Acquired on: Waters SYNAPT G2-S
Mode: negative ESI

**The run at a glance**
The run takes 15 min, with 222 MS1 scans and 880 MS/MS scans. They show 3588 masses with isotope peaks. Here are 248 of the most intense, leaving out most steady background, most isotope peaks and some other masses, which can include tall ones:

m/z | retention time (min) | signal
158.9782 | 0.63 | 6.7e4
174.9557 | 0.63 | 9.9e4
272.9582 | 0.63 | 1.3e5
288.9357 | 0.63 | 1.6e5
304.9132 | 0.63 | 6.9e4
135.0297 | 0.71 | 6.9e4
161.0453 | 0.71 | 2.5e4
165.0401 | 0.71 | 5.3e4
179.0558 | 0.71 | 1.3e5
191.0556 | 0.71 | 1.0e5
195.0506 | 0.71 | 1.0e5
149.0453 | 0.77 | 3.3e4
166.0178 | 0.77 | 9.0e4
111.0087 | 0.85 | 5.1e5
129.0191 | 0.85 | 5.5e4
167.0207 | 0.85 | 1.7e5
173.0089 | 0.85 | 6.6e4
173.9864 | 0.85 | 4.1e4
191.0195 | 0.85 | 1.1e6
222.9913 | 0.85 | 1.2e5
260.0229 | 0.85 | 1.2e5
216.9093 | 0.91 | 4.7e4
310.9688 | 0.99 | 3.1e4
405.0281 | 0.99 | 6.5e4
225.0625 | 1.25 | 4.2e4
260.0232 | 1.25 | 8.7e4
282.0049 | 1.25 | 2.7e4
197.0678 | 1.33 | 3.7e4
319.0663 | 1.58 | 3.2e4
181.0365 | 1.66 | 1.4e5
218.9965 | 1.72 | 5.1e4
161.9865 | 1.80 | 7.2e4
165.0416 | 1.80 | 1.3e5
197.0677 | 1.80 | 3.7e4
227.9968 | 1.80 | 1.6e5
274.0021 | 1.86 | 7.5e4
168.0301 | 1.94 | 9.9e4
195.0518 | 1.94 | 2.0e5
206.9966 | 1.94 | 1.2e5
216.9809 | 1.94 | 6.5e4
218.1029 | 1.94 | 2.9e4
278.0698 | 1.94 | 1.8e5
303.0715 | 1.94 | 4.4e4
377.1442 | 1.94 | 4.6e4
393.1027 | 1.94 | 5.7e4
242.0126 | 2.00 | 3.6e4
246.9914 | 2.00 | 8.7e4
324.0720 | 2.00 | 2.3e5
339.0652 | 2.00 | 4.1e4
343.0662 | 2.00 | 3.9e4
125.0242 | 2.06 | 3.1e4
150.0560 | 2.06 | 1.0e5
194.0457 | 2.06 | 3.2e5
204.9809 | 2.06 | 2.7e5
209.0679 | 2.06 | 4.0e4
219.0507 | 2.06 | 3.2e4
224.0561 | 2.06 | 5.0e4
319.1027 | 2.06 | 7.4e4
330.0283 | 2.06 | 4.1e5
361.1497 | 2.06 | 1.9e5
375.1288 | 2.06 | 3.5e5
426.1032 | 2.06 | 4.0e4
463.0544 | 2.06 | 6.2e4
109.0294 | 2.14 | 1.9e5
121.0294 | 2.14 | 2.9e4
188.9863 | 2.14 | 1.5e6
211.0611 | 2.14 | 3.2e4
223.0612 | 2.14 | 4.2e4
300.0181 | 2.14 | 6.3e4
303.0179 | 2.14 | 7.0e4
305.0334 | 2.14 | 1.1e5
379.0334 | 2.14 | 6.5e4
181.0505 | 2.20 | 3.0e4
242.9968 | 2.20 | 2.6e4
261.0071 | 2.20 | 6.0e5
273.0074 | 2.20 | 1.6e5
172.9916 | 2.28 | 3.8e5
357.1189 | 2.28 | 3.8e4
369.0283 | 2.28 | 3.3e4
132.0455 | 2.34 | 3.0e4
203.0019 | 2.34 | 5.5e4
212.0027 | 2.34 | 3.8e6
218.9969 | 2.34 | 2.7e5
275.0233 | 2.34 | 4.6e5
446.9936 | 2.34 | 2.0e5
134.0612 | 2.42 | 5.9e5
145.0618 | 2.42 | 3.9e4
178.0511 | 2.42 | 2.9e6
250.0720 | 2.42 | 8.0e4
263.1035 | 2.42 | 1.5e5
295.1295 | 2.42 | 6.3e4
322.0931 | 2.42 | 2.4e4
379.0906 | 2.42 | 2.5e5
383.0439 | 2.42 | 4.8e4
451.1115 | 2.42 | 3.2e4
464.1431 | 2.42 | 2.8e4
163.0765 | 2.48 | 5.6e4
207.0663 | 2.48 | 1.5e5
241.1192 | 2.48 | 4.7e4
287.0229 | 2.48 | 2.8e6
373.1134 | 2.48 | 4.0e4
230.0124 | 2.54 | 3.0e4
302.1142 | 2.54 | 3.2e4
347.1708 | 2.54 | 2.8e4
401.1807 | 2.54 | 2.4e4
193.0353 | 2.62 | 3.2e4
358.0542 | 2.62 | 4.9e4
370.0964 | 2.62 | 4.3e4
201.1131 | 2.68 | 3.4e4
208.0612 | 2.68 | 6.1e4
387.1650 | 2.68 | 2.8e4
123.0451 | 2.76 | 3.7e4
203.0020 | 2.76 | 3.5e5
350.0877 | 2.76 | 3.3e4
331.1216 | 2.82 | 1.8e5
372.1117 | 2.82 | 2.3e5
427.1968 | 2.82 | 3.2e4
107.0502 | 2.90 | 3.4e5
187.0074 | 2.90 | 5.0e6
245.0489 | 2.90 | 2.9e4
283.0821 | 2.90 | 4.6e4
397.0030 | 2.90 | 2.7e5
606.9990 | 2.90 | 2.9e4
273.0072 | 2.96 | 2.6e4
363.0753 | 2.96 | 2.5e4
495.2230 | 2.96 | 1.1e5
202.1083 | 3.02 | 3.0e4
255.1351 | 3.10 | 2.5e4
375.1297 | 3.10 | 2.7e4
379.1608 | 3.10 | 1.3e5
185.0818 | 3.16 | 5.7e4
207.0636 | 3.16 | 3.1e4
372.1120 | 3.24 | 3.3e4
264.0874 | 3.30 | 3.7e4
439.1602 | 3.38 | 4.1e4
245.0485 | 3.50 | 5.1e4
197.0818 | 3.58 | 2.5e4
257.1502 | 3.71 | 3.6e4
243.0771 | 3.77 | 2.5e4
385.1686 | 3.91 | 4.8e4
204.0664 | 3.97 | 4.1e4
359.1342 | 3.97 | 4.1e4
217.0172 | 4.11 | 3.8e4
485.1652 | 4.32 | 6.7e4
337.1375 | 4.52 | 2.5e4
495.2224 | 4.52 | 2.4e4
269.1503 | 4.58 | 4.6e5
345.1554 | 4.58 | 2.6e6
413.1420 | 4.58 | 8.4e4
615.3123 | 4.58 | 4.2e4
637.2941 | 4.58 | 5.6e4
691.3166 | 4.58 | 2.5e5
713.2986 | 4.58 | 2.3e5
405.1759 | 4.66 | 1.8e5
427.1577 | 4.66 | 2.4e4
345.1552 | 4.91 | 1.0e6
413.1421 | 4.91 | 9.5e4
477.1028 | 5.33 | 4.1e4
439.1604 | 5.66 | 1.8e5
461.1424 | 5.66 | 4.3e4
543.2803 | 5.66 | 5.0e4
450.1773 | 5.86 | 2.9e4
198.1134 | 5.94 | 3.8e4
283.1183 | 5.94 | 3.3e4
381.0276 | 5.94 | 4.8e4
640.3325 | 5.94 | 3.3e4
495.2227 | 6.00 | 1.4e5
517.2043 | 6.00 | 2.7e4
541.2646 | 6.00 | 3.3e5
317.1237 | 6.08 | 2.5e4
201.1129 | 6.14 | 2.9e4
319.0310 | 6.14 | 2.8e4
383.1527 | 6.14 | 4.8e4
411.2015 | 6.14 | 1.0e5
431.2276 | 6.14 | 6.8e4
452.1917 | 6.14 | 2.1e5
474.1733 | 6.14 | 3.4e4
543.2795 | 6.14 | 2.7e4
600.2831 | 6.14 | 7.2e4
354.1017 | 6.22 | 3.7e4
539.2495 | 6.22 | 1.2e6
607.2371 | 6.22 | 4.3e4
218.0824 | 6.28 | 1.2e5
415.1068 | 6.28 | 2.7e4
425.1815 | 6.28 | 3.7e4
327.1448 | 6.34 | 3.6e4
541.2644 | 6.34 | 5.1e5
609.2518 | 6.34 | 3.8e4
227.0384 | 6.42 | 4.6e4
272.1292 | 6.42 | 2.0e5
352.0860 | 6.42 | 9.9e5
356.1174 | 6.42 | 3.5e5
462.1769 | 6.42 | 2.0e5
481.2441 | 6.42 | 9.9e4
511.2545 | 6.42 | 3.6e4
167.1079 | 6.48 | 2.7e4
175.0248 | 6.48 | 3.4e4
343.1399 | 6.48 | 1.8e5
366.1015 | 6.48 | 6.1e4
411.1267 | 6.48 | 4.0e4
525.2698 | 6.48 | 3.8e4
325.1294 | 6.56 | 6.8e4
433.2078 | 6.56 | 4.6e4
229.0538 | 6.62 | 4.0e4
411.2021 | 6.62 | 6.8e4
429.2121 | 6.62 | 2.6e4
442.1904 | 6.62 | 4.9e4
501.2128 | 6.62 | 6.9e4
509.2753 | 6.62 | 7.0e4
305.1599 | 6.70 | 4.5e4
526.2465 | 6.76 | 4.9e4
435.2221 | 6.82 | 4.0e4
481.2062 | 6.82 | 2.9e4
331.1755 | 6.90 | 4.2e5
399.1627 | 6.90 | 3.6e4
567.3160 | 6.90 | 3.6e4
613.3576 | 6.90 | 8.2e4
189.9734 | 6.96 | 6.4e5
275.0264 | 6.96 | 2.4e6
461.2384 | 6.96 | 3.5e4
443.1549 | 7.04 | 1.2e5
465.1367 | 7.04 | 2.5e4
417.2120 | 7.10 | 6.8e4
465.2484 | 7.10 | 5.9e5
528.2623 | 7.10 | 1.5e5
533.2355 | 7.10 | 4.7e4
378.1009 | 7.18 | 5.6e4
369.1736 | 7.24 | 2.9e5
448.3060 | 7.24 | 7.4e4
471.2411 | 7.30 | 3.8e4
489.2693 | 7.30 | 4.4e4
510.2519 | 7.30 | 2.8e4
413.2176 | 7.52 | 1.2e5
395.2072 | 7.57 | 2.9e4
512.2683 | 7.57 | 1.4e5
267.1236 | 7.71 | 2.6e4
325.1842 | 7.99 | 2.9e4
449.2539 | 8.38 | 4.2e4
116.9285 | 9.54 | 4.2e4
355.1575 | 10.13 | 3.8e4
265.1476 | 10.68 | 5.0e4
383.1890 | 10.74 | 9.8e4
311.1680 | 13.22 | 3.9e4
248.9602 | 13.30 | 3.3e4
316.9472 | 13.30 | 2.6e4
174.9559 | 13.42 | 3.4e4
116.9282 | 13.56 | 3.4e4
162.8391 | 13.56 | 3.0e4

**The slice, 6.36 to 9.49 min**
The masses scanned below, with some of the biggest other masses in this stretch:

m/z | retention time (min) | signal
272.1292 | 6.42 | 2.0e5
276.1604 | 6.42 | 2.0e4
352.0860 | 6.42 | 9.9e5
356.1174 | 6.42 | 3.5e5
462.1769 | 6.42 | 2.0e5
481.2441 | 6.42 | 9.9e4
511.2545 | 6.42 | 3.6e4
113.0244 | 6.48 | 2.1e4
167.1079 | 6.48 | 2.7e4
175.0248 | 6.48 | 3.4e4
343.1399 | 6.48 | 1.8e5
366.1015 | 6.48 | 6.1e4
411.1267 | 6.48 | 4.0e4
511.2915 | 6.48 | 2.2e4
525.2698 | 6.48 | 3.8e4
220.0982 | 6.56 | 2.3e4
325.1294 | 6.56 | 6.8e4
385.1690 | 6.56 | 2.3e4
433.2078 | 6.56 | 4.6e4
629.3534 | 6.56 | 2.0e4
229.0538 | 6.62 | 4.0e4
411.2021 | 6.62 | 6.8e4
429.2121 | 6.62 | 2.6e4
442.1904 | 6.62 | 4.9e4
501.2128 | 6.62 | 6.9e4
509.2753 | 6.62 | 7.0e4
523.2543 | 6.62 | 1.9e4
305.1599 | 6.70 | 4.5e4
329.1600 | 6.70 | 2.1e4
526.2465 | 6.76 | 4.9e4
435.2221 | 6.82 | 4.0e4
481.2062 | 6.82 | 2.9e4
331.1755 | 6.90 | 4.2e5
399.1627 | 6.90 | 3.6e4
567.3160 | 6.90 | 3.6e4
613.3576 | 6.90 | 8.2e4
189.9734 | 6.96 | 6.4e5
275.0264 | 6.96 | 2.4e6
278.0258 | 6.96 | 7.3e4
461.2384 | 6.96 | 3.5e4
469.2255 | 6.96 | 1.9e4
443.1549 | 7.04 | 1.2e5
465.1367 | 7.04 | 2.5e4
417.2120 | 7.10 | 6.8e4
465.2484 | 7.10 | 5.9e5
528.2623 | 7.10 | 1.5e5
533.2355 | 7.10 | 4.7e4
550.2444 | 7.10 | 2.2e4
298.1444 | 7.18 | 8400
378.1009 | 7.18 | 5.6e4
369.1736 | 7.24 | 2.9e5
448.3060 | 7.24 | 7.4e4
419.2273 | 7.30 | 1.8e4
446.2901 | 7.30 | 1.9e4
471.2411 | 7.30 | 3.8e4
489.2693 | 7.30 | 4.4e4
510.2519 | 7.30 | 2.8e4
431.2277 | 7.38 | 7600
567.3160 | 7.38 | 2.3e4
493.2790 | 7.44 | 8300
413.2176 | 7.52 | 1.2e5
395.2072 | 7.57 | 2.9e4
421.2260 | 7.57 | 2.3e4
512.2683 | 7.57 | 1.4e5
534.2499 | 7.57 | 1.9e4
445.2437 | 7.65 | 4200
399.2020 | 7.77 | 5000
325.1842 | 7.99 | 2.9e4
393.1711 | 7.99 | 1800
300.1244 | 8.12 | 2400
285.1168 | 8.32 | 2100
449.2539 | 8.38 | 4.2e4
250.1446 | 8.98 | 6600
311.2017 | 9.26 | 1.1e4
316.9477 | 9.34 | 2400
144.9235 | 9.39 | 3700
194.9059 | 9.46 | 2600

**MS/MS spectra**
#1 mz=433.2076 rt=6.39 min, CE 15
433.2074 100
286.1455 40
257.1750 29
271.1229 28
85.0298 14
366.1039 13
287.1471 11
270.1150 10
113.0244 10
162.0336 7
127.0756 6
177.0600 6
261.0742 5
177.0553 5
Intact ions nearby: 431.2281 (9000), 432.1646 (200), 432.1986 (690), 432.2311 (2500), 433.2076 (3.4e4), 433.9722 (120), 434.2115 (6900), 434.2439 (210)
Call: Ion formula probably C20H33O10-.

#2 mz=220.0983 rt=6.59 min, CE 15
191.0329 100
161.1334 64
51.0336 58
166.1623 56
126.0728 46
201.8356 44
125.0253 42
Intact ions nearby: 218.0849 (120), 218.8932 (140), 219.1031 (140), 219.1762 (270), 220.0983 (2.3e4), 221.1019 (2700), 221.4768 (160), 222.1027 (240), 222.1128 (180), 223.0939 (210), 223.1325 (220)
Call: The ion is C12H14NO3-. A better scan would help confirm this. Some main peaks are unassigned, so the spectrum may be mixed.

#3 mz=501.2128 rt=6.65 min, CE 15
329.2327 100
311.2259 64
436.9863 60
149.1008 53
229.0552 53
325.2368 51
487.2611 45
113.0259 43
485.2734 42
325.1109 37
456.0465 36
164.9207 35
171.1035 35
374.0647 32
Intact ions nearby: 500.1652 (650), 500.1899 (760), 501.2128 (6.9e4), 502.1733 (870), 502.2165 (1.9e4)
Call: Ion formula probably C25H34NaO9-. This ion alone may not settle the call. Some main peaks are unassigned, so the spectrum may be mixed.

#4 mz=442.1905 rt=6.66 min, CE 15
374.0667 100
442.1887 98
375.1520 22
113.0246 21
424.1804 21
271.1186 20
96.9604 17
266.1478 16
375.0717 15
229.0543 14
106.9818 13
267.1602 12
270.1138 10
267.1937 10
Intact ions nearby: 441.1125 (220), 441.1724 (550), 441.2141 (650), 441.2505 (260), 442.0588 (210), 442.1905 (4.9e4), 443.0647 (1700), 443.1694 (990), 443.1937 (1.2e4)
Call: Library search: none. No formula scored well. Mass differences fit H2O to 424.1804.

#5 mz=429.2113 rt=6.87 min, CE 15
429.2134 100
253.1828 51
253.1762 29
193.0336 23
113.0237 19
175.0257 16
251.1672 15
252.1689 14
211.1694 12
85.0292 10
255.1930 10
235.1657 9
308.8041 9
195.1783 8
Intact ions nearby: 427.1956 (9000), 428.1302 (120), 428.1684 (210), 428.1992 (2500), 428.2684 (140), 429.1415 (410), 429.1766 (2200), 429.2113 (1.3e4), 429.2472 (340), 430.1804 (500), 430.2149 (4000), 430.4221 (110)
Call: Ion formula probably C21H33O9-. A better scan would help confirm this.

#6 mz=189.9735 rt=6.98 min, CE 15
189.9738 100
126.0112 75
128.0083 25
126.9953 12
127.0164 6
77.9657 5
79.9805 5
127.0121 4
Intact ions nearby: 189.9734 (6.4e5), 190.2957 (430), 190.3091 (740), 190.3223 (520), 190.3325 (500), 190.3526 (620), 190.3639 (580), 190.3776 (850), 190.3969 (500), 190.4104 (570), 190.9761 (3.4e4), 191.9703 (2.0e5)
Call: Likely formula C6H6ClNO2S ([M-H]-, ion C6H5ClNO2S-).
Candidates for C6H6ClNO2S [M-H]-, with the chance of each: 4-Chlorobenzenesulfonamide, NS(=O)(=O)c1ccc(Cl)cc1: 0.17 | something else: 0.83
Annotated peaks: 126.0112: C6H5ClN- | 126.9953: C6H4ClO- | 189.9738: C6H5ClNO2S- (precursor)

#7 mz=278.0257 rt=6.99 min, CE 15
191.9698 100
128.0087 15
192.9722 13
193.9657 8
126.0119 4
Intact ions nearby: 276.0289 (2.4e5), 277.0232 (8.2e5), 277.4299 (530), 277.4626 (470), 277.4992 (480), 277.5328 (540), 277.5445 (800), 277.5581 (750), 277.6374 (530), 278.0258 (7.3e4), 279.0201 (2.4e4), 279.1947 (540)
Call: Reads as inorganic or metal-containing ion.

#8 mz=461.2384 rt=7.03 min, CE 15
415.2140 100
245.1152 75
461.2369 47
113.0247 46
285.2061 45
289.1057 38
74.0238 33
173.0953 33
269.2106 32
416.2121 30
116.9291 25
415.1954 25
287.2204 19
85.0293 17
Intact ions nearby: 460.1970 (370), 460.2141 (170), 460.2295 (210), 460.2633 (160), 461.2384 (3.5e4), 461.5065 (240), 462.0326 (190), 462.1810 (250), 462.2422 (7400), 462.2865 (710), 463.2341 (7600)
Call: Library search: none. No formula scored well. Mass differences fit C2H6O to 415.1954, C6H8O6 to 285.2061.

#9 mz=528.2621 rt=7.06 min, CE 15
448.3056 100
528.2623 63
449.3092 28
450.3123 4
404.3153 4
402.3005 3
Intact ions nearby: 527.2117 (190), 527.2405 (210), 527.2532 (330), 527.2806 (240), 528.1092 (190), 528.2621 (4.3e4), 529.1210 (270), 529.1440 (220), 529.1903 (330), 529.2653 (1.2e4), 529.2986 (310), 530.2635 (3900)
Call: Likely formula C26H43NO8S ([M-H]-, ion C26H42NO8S-).
Candidates for C26H43NO8S [M-H]-, with the chance of each: CC(CCC(=O)NCC(=O)O)C1CCC2C3C(O)CC4CC(OS(=O)(=O)O)CCC4(C)C3CCC12C: 0.17 | something else: 0.83
Annotated peaks: 404.3153: C25H42NO3- | 448.3056: C26H42NO5- | 528.2623: C26H42NO8S- (precursor)

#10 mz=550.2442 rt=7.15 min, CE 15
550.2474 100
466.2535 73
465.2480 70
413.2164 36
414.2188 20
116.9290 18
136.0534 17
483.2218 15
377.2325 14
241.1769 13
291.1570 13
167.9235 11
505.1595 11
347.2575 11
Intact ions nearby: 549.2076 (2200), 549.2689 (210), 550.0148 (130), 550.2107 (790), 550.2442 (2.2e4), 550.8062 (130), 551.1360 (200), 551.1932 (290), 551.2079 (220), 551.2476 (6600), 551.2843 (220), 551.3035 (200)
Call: Appears at about the same time as scan 9, and the two masses fit one molecule, C26H43NO8S, as [M-H]- there and [M+Na-2H]- here. That would make the ion C26H41NNaO8S-.
Annotated peaks: 241.1769: C12H26NaO3- | 291.1570: C15H24NaO4- | 414.2188: C17H36NO8S- | 550.2474: C26H41NNaO8S- (precursor)

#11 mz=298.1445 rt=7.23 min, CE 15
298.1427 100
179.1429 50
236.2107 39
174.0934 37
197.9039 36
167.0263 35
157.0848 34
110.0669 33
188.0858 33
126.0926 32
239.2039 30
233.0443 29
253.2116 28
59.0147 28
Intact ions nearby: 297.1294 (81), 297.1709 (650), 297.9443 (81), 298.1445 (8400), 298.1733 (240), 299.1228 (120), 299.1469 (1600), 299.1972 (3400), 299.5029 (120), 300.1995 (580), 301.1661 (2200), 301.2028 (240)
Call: Ion formula probably C18H20NO3-. Some main peaks are unassigned, so the spectrum may be mixed.

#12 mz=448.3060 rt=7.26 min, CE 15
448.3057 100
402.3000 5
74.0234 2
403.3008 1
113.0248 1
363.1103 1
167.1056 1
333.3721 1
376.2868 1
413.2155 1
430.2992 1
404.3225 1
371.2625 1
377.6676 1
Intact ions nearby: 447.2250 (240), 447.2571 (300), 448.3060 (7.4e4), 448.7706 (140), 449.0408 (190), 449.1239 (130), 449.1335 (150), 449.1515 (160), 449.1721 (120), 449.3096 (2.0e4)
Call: The ion is C26H42NO5-.
Annotated peaks: 74.0234: C2H4NO2- | 113.0248: C5H5O3- | 371.2625: C24H35O3- | 376.2868: C23H38NO3- | 402.3000: C25H40NO3- | 430.2992: C26H40NO4- | 448.3057: C26H42NO5- (precursor)

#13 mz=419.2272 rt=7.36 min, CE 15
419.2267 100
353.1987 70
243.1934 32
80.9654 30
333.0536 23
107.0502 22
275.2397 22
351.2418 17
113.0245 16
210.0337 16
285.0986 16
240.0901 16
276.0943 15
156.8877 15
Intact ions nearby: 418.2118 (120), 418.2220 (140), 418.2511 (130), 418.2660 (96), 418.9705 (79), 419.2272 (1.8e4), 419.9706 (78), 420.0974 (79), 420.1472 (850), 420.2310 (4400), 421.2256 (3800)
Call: The ion is C20H35O9-. A better scan would help confirm this.

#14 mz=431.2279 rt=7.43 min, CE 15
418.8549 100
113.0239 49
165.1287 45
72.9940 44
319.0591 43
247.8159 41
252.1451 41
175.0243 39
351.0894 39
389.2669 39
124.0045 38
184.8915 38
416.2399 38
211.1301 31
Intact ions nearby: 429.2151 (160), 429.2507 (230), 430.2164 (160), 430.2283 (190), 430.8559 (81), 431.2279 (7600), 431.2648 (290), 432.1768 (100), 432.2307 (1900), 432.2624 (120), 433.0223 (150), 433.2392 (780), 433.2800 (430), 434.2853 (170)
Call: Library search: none. No formula scored well.

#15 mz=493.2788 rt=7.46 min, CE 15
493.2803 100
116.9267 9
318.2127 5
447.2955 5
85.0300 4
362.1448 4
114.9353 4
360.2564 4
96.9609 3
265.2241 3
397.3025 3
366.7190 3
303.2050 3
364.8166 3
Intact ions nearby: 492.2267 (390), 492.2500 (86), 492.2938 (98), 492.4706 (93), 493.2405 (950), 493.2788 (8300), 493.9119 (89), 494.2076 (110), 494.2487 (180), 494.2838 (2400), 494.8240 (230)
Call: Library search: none. No formula scored well.

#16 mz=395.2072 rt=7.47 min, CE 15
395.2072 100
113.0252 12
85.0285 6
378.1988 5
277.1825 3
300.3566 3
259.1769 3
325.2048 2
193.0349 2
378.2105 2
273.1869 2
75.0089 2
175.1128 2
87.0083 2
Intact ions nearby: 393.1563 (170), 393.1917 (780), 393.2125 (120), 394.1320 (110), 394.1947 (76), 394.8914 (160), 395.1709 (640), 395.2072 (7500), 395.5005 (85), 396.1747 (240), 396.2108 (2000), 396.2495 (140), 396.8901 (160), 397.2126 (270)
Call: Ion formula probably C21H31O7-.
Candidates for C21H32O7 [M-H]-, with the chance of each: 3,4,5-trihydroxy-6-(4-nonylphenoxy)oxane-2-carboxylic acid, CCCCCCCCCc1ccc(OC2OC(C(=O)O)C(O)C(O)C2O)cc1: 0.10 | something else: 0.90
Annotated peaks: 75.0089: C2H3O3- | 85.0285: C4H5O2- | 87.0083: C3H3O3- | 113.0252: C5H5O3- | 175.1128: C12H15O- | 193.0349: C6H9O7- | 273.1869: C18H25O2- | 277.1825: C17H25O3- | 325.2048: C18H29O5- | 395.2072: C21H31O7- (precursor)

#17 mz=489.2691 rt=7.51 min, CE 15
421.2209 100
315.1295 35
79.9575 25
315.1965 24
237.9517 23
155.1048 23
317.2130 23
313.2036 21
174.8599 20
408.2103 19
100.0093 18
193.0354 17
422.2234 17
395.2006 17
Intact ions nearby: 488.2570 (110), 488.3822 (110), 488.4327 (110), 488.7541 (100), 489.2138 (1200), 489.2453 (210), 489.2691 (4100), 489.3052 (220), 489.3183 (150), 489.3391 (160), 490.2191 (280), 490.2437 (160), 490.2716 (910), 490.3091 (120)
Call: The ion is C24H41O10-. A better scan would help confirm this. Some main peaks are unassigned, so the spectrum may be mixed.

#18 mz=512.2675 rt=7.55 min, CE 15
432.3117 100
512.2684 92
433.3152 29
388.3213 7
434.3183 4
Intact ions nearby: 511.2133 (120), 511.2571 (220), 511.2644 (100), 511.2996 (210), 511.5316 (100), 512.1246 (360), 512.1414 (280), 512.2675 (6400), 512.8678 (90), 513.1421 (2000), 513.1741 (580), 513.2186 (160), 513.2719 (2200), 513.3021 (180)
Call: [M-H]- of C26H43NO7S: Sulfoglycolithocholic acid, CC(CCC(=O)NCC(=O)O)C1CCC2C3CCC4CC(OS(=O)(=O)O)CCC4(C)C3CCC12C. Class: Steroids and steroid derivatives.
Candidates for C26H43NO7S [M-H]-, with the chance of each: Sulfoglycolithocholic acid, CC(CCC(=O)NCC(=O)O)C1CCC2C3CCC4CC(OS(=O)(=O)O)CCC4(C)C3CCC12C: 0.91 | something else: 0.09
Annotated peaks: 388.3213: C25H42NO2- | 432.3117: C26H42NO4- | 512.2684: C26H42NO7S- (precursor)

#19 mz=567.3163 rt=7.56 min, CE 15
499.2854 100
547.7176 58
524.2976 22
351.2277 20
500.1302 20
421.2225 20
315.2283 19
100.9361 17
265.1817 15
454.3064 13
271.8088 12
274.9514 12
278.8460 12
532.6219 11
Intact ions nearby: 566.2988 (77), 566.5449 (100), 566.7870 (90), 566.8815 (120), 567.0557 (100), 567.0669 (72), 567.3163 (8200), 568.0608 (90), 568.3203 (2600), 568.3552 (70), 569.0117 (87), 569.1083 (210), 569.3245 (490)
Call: Ion formula probably C30H47O10-. A better scan would help confirm this. Some main peaks are unassigned, so the spectrum may be mixed.

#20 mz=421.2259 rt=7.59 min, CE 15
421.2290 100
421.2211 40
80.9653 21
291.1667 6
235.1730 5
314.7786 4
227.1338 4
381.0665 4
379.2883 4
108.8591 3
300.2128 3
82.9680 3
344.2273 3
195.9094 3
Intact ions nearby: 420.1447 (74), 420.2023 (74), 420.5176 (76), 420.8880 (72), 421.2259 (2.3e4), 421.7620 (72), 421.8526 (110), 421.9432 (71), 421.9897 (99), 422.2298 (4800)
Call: Tentatively Docusate, CCCCC(CC)COC(=O)CC(C(=O)OCC(CC)CCCC)S(=O)(=O)O (C20H38O7S, [M-H]-).

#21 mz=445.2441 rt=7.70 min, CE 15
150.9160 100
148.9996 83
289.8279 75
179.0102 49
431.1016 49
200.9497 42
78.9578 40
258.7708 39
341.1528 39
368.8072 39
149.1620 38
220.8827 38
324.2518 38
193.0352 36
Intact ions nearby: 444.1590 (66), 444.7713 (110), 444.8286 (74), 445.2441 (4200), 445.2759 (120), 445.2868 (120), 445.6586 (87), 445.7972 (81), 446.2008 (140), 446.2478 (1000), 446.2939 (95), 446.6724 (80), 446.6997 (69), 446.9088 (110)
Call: Ion formula probably C22H37O9-. A better scan would help confirm this. Some main peaks are unassigned, so the spectrum may be mixed.

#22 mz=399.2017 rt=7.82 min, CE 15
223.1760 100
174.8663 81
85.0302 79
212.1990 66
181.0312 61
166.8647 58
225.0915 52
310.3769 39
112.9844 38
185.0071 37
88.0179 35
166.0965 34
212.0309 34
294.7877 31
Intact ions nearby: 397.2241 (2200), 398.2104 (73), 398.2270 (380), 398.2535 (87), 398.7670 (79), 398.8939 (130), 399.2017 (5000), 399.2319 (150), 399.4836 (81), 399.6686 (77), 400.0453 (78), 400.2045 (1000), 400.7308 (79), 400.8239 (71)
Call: Ion formula probably C20H31O8-. A better scan would help confirm this.

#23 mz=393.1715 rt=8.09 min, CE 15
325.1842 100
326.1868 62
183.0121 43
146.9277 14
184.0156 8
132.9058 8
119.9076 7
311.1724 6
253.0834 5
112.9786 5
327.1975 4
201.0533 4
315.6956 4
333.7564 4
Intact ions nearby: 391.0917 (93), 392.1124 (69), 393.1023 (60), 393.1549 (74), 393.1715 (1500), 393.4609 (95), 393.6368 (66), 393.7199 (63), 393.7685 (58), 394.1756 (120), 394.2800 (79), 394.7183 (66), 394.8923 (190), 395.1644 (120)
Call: Likely formula C18H30O3S ([M-H+HCOONa]-, ion C19H30NaO5S-). Class: Benzene and substituted derivatives. This ion alone may not settle the call.
Annotated peaks: 183.0121: C8H7O3S- | 201.0533: C10H10NaO3-

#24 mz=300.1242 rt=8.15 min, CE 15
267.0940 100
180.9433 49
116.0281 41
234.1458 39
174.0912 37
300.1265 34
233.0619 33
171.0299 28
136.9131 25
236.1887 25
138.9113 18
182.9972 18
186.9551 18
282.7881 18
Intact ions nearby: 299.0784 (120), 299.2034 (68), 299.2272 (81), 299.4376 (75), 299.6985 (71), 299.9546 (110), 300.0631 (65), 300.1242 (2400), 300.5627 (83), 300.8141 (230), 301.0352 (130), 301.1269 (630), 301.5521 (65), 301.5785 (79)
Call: Ion formula probably C17H18NO4-. Some main peaks are unassigned, so the spectrum may be mixed.

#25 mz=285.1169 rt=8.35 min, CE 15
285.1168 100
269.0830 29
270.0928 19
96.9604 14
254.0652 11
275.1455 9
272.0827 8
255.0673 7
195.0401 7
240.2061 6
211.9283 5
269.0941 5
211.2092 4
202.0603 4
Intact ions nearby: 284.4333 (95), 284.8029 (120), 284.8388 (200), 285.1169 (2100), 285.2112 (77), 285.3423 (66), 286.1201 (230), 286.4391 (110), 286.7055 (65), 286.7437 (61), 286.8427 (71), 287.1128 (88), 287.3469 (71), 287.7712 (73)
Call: The ion is C14H21O4S-. A better scan would help confirm this.

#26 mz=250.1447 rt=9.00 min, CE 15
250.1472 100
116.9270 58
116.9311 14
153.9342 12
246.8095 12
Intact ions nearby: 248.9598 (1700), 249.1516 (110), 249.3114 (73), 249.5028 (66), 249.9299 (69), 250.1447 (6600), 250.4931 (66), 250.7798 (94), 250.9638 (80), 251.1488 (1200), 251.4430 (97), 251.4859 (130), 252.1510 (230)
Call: The ion is C14H20NO3-. A better scan would help confirm this.

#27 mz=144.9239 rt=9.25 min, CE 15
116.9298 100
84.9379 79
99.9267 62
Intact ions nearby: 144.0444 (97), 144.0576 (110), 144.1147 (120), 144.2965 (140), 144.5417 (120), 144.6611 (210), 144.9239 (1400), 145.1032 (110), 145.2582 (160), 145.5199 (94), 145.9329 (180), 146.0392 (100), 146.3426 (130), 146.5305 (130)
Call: Reads as inorganic or metal-containing ion. The spectrum may be mixed.

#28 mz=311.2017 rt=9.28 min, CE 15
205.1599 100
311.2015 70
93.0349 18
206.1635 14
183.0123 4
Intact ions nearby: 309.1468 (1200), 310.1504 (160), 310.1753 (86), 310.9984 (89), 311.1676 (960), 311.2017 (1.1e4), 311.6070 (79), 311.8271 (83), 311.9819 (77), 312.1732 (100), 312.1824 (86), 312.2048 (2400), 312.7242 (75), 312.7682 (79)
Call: Likely formula C21H28O2 ([M-H]-, ion C21H27O2-). Class: Benzene and substituted derivatives.
Candidates for C21H28O2 [M-H]-, with the chance of each: CC(C)(C)c1cc(Cc2ccccc2O)c(O)c(C(C)(C)C)c1 (in silico): 0.14 | 2,6-ditert-butyl-4-[(2-hydroxyphenyl)methyl]phenol, CC(C)(C)c1cc(Cc2ccccc2O)cc(C(C)(C)C)c1O: 0.09 | something else: 0.77
Annotated peaks: 93.0349: C6H5O- | 205.1599: C14H21O- | 311.2015: C21H27O2- (precursor)

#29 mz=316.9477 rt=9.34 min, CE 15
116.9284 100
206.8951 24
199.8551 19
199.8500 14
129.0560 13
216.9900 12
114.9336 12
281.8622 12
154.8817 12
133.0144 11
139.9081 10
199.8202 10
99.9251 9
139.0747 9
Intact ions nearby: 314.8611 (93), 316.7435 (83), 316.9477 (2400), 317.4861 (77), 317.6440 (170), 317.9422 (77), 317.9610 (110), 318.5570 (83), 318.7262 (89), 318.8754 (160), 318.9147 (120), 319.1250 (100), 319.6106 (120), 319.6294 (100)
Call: Reads as inorganic or metal-containing ion. A better scan would help confirm this.

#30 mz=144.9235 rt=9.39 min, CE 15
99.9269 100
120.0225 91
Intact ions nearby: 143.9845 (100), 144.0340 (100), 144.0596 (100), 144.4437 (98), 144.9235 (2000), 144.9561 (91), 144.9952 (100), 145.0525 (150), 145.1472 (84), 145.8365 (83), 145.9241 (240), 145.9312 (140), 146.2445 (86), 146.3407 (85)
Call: Reads as inorganic or metal-containing ion. A better scan would help confirm this. The spectrum may be mixed.

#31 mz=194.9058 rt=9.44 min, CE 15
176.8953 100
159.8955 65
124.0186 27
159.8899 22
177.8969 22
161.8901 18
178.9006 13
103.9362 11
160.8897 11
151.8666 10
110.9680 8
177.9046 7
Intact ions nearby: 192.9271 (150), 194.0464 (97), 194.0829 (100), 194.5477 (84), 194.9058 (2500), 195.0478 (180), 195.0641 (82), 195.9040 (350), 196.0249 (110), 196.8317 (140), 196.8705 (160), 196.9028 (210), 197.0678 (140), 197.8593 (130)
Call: Reads as inorganic or metal-containing ion. A better scan would help confirm this.

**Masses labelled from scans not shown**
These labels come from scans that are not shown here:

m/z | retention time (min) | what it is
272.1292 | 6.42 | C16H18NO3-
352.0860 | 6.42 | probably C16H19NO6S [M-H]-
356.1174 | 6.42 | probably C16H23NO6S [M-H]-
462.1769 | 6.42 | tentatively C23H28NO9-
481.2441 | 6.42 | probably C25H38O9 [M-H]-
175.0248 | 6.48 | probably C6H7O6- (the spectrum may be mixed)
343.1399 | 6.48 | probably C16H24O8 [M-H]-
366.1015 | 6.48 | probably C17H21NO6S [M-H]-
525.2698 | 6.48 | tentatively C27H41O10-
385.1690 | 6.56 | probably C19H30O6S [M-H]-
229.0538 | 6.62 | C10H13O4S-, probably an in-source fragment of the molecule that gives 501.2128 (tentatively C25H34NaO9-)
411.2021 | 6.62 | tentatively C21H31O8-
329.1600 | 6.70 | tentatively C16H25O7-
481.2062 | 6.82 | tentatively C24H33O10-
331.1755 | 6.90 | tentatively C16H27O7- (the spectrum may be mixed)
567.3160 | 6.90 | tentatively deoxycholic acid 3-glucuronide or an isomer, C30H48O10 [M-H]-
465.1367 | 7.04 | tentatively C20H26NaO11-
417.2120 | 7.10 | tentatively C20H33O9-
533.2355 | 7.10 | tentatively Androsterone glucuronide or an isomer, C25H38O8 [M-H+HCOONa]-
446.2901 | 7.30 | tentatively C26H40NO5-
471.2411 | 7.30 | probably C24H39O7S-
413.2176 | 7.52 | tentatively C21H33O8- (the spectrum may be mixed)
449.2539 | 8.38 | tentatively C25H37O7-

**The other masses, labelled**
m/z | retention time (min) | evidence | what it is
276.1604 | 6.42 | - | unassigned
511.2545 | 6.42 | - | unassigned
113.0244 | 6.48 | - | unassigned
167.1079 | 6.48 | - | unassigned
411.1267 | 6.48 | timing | probably [M-H+HCOONa]- of the molecule that gives 343.1399 (C16H24O8)
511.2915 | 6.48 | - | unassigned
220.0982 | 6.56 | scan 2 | probably C12H14NO3- (the spectrum may be mixed)
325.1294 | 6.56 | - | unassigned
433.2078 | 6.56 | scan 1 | tentatively C20H33O10-
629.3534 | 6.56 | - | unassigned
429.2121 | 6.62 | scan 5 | tentatively C21H33O9-
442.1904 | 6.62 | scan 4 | unassigned
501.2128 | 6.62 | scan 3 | tentatively C25H34NaO9- (the spectrum may be mixed)
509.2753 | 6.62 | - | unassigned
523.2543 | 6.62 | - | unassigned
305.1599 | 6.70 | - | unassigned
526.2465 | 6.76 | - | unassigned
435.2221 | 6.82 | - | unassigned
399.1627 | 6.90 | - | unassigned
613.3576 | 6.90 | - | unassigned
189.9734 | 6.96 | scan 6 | probably C6H6ClNO2S [M-H]-
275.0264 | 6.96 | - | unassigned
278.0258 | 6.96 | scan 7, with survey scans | probably an isotope peak of 275.0264
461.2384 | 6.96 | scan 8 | unassigned
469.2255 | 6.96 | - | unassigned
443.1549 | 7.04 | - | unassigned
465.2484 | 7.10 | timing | probably [M-H]- of the molecule that gives 533.2355 (tentatively Androsterone glucuronide or an isomer)
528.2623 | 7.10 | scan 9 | probably C26H43NO8S [M-H]-
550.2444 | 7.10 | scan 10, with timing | probably [M+Na-2H]- of the molecule that gives 528.2623 (C26H43NO8S)
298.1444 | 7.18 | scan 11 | tentatively C18H20NO3- (the spectrum may be mixed)
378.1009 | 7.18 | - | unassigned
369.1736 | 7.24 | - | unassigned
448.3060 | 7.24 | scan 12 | C26H42NO5-
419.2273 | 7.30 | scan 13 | probably C20H35O9-
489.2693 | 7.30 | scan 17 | probably C24H41O10- (the spectrum may be mixed)
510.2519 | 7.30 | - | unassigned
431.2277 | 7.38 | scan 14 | unassigned
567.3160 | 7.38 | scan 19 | tentatively C30H47O10- (the spectrum may be mixed)
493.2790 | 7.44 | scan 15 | unassigned
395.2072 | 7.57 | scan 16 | tentatively C21H31O7-
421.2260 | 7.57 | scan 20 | tentatively Docusate, C20H38O7S [M-H]-, usually a lab contaminant
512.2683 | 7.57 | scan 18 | Sulfoglycolithocholic acid, C26H43NO7S [M-H]-
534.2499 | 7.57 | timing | probably [M+Na-2H]- of the molecule that gives 512.2683 (Sulfoglycolithocholic acid)
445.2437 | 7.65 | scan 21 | tentatively C22H37O9- (the spectrum may be mixed)
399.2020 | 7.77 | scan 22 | tentatively C20H31O8-
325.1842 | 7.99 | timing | probably [M-H]- of the molecule that gives 393.1711 (C18H30O3S)
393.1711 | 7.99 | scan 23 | probably C18H30O3S [M-H+HCOONa]-
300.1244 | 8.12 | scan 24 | tentatively C17H18NO4- (the spectrum may be mixed)
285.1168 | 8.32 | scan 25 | probably C14H21O4S-
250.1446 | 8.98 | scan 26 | probably C14H20NO3-
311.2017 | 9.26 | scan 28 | probably C21H28O2 [M-H]-
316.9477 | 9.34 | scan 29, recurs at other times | probably an inorganic or metal-containing ion (perhaps background, or a peak's tail)
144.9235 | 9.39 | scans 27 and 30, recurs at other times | probably an inorganic or metal-containing ion (perhaps background, or a peak's tail)
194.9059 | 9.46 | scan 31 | probably an inorganic or metal-containing ion

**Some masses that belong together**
- At 6.48 min, 2 masses probably come from one molecule, C16H24O8: 343.1399 [M-H]- and 411.1267 [M-H+HCOONa]-.
- At 7.10 min, 2 masses probably come from one molecule, tentatively Androsterone glucuronide or an isomer (C25H38O8): 533.2355 [M-H+HCOONa]- and 465.2484 [M-H]-.
- At 7.10 min, 2 masses probably come from one molecule, C26H43NO8S: 528.2623 [M-H]- and 550.2444 [M+Na-2H]-.
- At 7.57 min, 2 masses probably come from one molecule, Sulfoglycolithocholic acid (C26H43NO7S): 512.2683 [M-H]- and 534.2499 [M+Na-2H]-.
- At 7.99 min, 2 masses probably come from one molecule, C18H30O3S: 393.1711 [M-H+HCOONa]- and 325.1842 [M-H]-.